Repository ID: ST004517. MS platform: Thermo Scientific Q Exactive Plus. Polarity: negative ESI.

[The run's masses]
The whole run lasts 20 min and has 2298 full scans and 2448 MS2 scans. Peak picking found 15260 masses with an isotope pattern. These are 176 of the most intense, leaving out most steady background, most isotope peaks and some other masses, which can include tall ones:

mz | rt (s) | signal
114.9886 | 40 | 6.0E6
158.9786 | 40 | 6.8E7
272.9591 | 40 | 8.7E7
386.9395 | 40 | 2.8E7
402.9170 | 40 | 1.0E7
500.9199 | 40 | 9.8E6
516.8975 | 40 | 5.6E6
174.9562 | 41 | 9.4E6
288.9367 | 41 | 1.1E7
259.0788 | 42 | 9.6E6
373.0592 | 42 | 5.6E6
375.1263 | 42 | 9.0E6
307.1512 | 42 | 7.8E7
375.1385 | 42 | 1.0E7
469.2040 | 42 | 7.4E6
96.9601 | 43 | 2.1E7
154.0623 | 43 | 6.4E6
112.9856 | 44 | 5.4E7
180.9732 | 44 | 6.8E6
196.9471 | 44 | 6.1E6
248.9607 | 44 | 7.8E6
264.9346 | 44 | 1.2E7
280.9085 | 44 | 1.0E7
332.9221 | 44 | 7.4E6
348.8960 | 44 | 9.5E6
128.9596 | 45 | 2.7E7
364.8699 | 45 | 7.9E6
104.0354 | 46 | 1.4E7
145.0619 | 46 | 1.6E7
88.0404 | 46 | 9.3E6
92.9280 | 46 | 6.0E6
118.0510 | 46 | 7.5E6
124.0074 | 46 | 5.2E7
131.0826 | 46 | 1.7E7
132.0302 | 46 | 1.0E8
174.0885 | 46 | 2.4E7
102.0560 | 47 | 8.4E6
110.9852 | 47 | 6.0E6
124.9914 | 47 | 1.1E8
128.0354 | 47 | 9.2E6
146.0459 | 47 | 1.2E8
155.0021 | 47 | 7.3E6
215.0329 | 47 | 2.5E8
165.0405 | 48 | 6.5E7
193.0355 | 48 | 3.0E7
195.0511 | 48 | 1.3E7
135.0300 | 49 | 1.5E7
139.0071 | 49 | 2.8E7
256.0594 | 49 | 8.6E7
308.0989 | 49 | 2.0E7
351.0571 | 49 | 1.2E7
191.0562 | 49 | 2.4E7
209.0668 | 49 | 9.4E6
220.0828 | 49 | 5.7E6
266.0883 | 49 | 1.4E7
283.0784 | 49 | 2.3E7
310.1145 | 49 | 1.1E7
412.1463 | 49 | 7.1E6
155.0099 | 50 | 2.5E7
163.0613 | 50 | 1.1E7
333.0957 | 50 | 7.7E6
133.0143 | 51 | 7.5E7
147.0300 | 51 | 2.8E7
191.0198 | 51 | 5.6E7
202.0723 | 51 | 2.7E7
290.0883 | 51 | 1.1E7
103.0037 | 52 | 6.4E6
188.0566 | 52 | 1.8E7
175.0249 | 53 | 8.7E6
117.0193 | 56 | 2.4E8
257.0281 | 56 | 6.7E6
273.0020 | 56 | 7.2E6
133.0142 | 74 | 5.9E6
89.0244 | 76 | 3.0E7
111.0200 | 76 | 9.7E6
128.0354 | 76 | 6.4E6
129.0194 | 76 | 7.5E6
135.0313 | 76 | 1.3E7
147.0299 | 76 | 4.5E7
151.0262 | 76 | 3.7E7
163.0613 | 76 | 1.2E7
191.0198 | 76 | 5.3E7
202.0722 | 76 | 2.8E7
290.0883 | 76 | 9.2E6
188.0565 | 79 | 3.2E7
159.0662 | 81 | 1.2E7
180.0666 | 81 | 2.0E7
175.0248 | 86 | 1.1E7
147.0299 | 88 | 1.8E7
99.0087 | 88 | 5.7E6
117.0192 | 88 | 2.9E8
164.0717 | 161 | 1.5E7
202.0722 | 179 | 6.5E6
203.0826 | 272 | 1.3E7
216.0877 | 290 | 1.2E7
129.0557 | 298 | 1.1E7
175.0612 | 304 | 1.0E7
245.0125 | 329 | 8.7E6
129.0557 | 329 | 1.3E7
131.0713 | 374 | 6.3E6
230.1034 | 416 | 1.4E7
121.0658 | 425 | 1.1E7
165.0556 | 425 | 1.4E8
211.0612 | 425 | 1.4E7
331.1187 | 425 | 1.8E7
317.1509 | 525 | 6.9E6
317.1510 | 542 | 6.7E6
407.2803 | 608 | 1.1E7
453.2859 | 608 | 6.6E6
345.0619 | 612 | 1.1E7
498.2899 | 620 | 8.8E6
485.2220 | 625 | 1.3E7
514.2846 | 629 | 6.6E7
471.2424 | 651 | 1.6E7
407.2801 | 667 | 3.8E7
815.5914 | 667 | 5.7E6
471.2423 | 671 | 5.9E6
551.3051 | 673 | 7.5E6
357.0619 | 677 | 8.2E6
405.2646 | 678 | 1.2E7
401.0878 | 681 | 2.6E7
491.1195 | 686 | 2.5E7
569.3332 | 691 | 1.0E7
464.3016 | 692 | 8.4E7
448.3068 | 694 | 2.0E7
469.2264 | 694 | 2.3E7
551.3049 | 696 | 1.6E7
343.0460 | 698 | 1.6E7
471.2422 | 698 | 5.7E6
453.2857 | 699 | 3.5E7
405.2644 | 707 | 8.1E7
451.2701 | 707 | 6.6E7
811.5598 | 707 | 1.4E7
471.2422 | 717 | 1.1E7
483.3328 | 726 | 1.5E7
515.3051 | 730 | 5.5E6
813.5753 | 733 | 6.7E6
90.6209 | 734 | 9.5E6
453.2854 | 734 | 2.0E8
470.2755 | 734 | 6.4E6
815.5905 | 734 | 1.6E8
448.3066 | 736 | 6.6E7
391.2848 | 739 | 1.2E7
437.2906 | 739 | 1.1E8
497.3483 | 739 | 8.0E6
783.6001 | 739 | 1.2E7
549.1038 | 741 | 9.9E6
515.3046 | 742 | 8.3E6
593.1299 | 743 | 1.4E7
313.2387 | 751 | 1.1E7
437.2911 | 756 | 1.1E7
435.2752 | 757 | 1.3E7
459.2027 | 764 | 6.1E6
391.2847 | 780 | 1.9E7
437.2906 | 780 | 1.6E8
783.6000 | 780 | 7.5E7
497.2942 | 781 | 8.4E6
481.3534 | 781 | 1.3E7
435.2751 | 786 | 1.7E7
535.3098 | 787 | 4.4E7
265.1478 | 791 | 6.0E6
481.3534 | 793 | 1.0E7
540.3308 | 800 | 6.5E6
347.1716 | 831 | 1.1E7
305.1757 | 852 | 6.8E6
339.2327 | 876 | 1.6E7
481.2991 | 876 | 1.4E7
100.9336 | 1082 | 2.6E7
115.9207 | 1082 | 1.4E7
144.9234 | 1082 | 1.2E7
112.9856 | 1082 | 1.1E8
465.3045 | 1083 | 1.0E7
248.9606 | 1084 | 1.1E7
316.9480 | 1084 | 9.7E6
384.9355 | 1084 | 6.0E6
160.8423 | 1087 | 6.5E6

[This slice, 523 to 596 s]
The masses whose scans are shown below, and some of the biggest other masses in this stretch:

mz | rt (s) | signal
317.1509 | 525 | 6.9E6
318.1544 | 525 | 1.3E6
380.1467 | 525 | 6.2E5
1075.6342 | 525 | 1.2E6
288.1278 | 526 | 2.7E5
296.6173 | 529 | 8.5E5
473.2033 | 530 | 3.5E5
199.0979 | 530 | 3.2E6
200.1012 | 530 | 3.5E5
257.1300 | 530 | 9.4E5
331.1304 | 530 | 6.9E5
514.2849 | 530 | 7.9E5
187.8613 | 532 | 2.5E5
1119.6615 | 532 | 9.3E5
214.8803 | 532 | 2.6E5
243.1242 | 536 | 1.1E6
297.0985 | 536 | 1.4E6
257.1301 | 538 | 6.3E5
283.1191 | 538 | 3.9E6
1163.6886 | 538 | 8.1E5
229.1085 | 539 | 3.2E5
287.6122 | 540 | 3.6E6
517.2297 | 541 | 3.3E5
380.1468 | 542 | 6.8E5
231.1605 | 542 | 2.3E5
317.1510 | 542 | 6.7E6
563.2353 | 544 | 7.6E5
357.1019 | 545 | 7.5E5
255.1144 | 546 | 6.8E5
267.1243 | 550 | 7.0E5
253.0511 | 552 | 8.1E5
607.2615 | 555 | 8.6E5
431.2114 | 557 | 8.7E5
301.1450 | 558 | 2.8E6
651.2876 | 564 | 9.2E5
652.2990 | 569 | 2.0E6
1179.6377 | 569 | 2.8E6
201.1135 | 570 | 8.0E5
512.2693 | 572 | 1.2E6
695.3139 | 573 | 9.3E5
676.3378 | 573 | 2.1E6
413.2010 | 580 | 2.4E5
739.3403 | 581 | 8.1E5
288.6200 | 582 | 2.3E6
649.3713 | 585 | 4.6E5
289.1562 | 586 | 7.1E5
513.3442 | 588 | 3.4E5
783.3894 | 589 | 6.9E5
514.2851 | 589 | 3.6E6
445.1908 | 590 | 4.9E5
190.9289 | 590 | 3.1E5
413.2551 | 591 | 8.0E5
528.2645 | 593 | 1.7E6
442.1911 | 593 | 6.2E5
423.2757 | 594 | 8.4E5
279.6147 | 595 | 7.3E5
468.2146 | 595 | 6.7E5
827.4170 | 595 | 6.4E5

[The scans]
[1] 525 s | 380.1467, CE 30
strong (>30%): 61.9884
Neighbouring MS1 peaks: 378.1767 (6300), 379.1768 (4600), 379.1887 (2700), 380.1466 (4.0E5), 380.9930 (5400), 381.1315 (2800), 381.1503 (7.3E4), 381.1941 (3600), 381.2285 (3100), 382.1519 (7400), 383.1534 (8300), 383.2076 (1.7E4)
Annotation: Best ion formula, uncertain: C17H22N3O7-.

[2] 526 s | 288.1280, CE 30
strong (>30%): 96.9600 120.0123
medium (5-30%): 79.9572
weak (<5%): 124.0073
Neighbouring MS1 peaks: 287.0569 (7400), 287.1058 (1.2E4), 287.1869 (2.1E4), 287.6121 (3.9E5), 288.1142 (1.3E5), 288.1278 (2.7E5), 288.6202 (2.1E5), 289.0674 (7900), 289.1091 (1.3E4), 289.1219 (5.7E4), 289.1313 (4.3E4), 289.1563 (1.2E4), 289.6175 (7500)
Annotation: Best ion formula, uncertain: C13H22NO4S-. A better scan would help confirm this. The spectrum may be mixed.
Peak assignments:
96.9600 HO4S- (loss of C13H21N)
120.0123 C3H6NO2S- (loss of C10H16O2)
124.0073 C2H6NO3S- (loss of C11H16O)

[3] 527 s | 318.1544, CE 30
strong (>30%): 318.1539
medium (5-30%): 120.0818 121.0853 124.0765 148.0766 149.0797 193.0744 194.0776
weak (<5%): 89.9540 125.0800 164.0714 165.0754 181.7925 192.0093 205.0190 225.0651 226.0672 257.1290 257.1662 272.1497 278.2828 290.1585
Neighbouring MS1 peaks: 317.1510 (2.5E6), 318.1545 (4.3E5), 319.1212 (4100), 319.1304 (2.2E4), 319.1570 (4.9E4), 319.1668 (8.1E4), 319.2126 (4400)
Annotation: Best ion formula, uncertain: C17H21N2O4-. What was isolated is the M+1 isotope of that ion.

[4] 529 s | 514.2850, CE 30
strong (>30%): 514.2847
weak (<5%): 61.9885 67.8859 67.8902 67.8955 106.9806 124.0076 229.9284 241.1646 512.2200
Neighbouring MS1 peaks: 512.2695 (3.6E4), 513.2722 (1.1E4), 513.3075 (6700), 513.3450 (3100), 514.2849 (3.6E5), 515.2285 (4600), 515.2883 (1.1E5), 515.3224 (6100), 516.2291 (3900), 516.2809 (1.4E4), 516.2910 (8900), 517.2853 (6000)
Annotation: Best ion formula, uncertain: C26H44NO7S-.

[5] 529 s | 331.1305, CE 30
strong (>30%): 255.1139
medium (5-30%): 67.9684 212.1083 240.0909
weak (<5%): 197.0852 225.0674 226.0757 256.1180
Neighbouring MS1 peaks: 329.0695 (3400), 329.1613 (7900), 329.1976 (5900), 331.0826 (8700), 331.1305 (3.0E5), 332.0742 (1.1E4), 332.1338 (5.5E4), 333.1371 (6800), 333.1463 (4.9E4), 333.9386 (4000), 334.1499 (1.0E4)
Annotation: Best ion formula, uncertain: C17H19N2O5-.
Peak assignments:
212.1083 C14H14NO- (loss of C3H5NO4)
240.0909 C14H12N2O2-•
255.1139 C15H15N2O2- (loss of C2H4O3)

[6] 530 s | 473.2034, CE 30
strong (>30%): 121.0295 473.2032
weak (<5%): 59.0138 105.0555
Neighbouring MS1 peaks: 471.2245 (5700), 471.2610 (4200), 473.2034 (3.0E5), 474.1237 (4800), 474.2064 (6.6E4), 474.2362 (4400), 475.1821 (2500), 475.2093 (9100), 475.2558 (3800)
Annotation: Best ion formula, uncertain: C22H33O11-.
Ranked candidates for C22H34O11 [M-H]-:
0.08 O=C(O)c1ccc(C(=O)OCCOCCOCCOCCOCCOCCOCCO)cc1 (in silico)
0.03 O=C(O)c1ccccc1C(=O)OCCOCCOCCOCCOCCOCCOCCO (in silico)
0.03 O=C(O)c1cccc(C(=O)OCCOCCOCCOCCOCCOCCOCCO)c1 (in silico)
0.86 none of these
Peak assignments:
105.0555 C4H9O3-
121.0295 C7H5O2-
473.2032 C22H33O11- precursor

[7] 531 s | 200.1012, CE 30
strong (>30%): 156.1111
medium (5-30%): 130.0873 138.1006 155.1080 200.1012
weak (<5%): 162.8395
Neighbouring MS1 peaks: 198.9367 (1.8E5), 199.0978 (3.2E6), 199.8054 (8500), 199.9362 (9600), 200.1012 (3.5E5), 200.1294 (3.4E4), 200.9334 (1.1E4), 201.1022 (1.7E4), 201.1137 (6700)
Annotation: Composition C10H15O4-; not identified further. What was isolated is the M+1 isotope of that ion.

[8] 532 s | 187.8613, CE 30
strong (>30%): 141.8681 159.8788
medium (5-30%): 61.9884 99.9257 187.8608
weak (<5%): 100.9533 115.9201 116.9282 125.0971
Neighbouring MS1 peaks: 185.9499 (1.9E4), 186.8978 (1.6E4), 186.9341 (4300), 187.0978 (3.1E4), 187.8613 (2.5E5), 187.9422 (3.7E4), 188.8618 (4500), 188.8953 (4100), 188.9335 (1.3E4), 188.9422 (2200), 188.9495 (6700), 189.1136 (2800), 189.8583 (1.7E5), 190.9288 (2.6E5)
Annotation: Reads as inorganic or metal-containing ion.

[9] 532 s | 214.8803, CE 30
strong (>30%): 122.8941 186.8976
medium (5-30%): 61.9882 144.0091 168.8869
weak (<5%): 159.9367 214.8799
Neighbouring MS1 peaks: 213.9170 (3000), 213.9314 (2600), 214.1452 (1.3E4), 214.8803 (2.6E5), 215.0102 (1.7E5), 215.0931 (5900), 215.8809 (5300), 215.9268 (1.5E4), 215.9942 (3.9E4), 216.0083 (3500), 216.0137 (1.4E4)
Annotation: Reads as inorganic or metal-containing ion.

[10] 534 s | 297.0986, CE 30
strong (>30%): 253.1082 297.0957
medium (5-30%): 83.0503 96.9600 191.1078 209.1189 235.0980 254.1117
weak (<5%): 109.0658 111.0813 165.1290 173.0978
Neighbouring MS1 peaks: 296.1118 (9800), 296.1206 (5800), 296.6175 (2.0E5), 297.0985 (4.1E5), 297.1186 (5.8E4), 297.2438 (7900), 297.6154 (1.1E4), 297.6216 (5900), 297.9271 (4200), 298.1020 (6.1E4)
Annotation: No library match. Candidate ion formulas, none certain: C14H17O7-, score 0.81. If right, neutral C14H18O7, [M-H]-. If C14H17O7-: assigned product ions: 253.1082 C13H17O5-, 235.0980 C13H15O4-, 209.1189 C12H17O3-, 191.1078 C12H15O2-, 165.1290 C11H17O-, 111.0813 C7H11O-, 109.0658 C7H9O-, 83.0503 C5H7O-. Losses from the precursor: CO2 to 253.1082.

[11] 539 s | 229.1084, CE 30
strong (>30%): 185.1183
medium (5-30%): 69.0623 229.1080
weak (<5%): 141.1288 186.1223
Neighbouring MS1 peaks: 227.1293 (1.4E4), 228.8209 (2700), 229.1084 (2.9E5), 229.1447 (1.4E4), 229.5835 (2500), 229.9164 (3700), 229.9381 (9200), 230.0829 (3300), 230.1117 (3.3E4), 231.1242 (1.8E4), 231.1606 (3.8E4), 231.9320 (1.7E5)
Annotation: C11H17O5-; most likely C11H18O5 as [M-H]-. No structure assigned. A better scan would help confirm this.
Ranked candidates for C11H18O5 [M-H]-:
0.10 9-hydroxyhexylitaconic acid, C=C(C(=O)O)C(CCCCC(C)O)C(=O)O
0.05 2-(6-hydroxyhexyl)-3-methylidenebutanedioic acid, C=C(C(=O)O)C(CCCCCCO)C(=O)O
0.85 none of these
Peak assignments:
141.1288 C9H17O- (loss of C2O4)
185.1183 C10H17O3- (loss of CO2)
229.1080 C11H17O5- precursor

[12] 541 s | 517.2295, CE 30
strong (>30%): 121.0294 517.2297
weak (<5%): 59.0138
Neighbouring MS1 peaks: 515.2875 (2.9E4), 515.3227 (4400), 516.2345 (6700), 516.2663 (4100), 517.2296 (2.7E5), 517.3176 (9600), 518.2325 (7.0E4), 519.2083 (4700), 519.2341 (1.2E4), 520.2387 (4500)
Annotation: Best ion formula, uncertain: C24H37O12-. Class: Benzene and substituted derivatives.
Ranked candidates for C24H38O12 [M-H]-:
0.08 O=C(O)c1ccc(C(=O)OCCOCCOCCOCCOCCOCCOCCOCCO)cc1 (in silico)
0.03 O=C(O)c1cccc(C(=O)OCCOCCOCCOCCOCCOCCOCCOCCO)c1 (in silico)
0.03 O=C(O)OCCOCCOCCOCCOCCOCCOCCOCCOC(=O)c1ccccc1 (in silico)
0.86 none of these
Peak assignments:
121.0294 C7H5O2-
517.2297 C24H37O12- precursor

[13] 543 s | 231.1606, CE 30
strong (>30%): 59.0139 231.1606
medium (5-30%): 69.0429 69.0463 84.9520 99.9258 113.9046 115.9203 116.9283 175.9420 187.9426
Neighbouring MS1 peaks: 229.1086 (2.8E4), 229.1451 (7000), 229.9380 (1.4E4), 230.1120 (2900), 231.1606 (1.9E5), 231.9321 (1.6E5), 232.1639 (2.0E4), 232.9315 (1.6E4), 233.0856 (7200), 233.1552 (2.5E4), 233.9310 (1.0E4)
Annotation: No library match. Candidate ion formulas, none certain: C12H23O4-, score 0.28.

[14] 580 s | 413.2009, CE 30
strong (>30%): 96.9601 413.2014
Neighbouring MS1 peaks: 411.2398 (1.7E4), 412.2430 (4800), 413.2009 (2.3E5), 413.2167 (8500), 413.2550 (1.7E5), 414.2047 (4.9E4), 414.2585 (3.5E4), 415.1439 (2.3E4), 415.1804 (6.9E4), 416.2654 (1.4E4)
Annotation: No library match. Candidate ion formulas, none certain: C21H33O6S-, score 0.22.

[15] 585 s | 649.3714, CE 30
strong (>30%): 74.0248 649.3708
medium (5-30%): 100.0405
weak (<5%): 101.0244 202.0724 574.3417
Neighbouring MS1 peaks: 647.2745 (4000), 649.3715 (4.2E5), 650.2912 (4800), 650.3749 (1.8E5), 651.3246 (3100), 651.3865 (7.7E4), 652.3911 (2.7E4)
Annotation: Best ion formula, uncertain: C34H53N2O10-.
Peak assignments:
74.0248 C2H4NO2-
100.0405 C4H6NO2-
101.0244 C4H5O3-
202.0724 C8H12NO5-
649.3708 C34H53N2O10- precursor

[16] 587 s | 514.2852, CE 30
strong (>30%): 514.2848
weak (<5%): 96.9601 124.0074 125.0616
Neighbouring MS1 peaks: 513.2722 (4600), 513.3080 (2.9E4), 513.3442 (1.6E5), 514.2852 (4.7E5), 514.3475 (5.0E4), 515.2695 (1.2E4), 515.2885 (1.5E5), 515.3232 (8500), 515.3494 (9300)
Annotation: C26H44NO7S-; most likely C26H45NO7S as [M-H]-. No structure assigned. Class: Steroids and steroid derivatives.
Ranked candidates for C26H45NO7S [M-H]-:
0.26 CC(CCC(=O)NCCS(=O)(=O)O)C1CCC2C3(O)CCC4CC(O)CCC4(C)C3CC(O)C12C
0.08 CC(CCC(=O)NCCS(=O)(=O)O)C1CCC2C3CC(O)C4CC(O)CCC4(C)C3CC(O)C12C
0.07 CC(CCC(O)=NCCOS(=O)(=O)O)C1CCC2C3C(O)CC4CC(O)CCC4(C)C3CCC12C
0.05 taurohyocholic acid, CC(CCC(=O)NCCS(=O)(=O)O)C1CCC2C3C(O)C(O)C4CC(O)CCC4(C)C3CCC12C
0.54 none of these
Peak assignments:
96.9601 HO4S-
124.0074 C2H6NO3S-
125.0616 C7H9O2-
514.2848 C26H44NO7S- precursor

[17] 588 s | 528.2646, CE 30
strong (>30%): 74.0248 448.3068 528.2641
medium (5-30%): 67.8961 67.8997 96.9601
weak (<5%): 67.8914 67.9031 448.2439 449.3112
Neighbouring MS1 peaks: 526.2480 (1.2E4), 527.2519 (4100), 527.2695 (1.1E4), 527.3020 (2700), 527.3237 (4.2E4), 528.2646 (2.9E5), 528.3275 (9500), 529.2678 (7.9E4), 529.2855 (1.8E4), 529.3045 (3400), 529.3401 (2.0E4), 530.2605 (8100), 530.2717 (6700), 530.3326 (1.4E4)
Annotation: Best ion formula, uncertain: C26H42NO8S-. This spectrum alone may not be enough to confirm it.
Ranked candidates for C26H43NO8S [M-H]-:
0.18 CC(CCC(=O)NCC(=O)O)C1CCC2C3C(O)CC4CC(OS(=O)(=O)O)CCC4(C)C3CCC12C
0.07 glycochenodeoxycholic acid 7-sulfate, CC(CCC(=O)NCC(=O)O)C1CCC2C3C(OS(=O)(=O)O)CC4CC(O)CCC4(C)C3CCC12C
0.03 glycodeoxycholic acid 3-sulfate, CC(CCC(=O)NCC(=O)O)C1CCC2C3CCC4CC(OS(=O)(=O)O)CCC4(C)C3CC(O)C12C
0.72 none of these
Peak assignments:
74.0248 C2H4NO2-
96.9601 HO4S-
448.3068 C26H42NO5- (loss of SO3)
528.2641 C26H42NO8S- precursor

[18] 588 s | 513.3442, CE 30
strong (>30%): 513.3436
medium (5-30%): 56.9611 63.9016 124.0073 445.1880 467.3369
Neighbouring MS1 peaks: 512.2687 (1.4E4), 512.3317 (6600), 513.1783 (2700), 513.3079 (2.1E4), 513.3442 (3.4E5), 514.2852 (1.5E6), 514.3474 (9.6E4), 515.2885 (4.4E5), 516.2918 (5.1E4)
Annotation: Best ion formula, uncertain: C28H49O8-.

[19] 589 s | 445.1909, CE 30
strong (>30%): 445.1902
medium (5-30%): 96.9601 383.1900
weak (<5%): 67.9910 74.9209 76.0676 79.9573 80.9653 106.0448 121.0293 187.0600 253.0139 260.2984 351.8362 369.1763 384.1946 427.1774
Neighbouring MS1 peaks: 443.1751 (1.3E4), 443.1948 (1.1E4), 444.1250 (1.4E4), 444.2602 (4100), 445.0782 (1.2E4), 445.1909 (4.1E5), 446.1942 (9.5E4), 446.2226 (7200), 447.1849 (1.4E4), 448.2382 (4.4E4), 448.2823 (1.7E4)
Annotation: C21H33O8S-; most likely C21H34O8S as [M-H]-. No structure assigned.
Ranked candidates for C21H34O8S [M-H]-:
0.11 Ptilosteroid A, C=CC1C(O)C(O)C2C3CCC4C(O)C(O)C(OS(=O)(=O)O)CC4(C)C3CCC12C
0.03 CC12CCC(O)CC1CCC1C2CCC2(C)C1CCC2(O)C(OS(=O)(=O)O)C(=O)O (in silico)
0.03 CC12CCC(OS(=O)(=O)O)CC1CCC1C2CCC2(C)C1CCC2(O)C(O)C(=O)O (in silico)
0.83 none of these
Peak assignments:
67.9910 C3O2-•
80.9653 HO3S-
96.9601 HO4S-
121.0293 C7H5O2-
383.1900 C20H31O5S- (loss of CH2O3)
445.1902 C21H33O8S- precursor

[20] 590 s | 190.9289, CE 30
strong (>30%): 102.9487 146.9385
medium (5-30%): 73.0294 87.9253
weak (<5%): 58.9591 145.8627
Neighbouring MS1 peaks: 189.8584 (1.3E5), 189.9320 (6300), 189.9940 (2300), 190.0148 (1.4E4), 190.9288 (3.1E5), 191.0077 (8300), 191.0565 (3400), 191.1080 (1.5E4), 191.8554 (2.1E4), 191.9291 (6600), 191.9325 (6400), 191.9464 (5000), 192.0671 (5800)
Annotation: Reads as inorganic or metal-containing ion.

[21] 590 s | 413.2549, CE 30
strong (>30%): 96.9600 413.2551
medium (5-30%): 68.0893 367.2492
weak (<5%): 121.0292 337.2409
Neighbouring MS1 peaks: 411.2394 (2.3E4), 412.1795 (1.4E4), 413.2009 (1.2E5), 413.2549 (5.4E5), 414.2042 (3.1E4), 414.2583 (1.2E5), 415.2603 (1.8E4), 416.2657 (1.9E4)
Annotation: Best ion formula, uncertain: C22H37O7-.

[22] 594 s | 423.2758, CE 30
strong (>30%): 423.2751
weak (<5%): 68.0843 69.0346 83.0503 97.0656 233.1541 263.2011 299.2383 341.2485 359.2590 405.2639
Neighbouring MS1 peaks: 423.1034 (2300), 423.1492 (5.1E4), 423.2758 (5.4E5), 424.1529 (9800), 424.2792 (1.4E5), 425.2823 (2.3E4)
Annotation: Composition C24H39O6-; not identified further.
Peak assignments:
69.0346 C4H5O-
83.0503 C5H7O-
97.0656 C6H9O-
233.1541 C15H21O2- (loss of C9H18O4)
263.2011 C17H27O2- (loss of C7H12O4)
299.2383 C21H31O- (loss of C3H8O5)
341.2485 C23H33O2-
359.2590 C23H35O3- (loss of CH2O2 + H2O)
405.2639 C24H37O5- (loss of H2O)
423.2751 C24H39O6- precursor

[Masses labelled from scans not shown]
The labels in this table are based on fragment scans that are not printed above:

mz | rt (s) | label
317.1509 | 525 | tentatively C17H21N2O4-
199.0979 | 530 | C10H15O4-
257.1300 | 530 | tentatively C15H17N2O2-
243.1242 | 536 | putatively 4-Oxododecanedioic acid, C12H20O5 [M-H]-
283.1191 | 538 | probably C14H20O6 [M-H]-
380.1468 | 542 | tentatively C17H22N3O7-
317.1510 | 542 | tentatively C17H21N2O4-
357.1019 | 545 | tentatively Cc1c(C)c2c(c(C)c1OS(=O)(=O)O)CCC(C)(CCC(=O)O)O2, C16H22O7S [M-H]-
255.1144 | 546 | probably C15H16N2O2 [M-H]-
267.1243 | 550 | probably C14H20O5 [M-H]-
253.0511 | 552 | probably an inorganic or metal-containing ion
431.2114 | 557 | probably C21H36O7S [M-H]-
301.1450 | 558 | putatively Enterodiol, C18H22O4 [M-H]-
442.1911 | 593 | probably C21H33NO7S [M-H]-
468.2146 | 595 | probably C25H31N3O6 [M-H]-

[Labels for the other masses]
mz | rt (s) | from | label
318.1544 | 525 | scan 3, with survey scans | probably an isotope peak of 317.1509
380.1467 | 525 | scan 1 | tentatively C17H22N3O7-
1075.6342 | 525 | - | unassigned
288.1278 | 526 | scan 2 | tentatively C13H22NO4S- (the spectrum may be mixed)
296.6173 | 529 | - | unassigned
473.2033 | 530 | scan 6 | tentatively C22H33O11-
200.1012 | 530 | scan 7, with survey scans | probably an isotope peak of 199.0979
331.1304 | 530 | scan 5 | tentatively C17H19N2O5-
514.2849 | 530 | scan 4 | tentatively C26H44NO7S-
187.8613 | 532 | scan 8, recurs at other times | probably an inorganic or metal-containing ion (perhaps background, or a peak's tail)
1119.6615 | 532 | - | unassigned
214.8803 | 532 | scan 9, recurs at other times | probably an inorganic or metal-containing ion (perhaps background, or a peak's tail)
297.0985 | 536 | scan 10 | unassigned
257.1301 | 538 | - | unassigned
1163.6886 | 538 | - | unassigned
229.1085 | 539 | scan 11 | probably C11H18O5 [M-H]-
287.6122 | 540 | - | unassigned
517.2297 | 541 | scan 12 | tentatively C24H37O12-
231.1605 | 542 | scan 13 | unassigned
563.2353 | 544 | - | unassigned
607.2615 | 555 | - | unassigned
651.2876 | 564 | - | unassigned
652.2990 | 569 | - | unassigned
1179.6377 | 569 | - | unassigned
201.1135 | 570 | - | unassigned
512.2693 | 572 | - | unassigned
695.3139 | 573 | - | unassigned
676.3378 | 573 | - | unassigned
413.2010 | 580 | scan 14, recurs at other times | unassigned (perhaps background, or a peak's tail)
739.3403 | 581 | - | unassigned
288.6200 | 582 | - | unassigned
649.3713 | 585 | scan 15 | tentatively C34H53N2O10-
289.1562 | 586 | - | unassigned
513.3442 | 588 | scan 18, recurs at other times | tentatively C28H49O8- (perhaps background, or a peak's tail)
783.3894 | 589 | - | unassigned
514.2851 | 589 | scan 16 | probably C26H45NO7S [M-H]-
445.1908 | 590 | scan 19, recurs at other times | probably C21H34O8S [M-H]- (perhaps background, or a peak's tail)
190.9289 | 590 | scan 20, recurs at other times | probably an inorganic or metal-containing ion (perhaps background, or a peak's tail)
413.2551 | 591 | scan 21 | tentatively C22H37O7-
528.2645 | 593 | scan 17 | tentatively C26H42NO8S-
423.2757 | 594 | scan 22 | C24H39O6-
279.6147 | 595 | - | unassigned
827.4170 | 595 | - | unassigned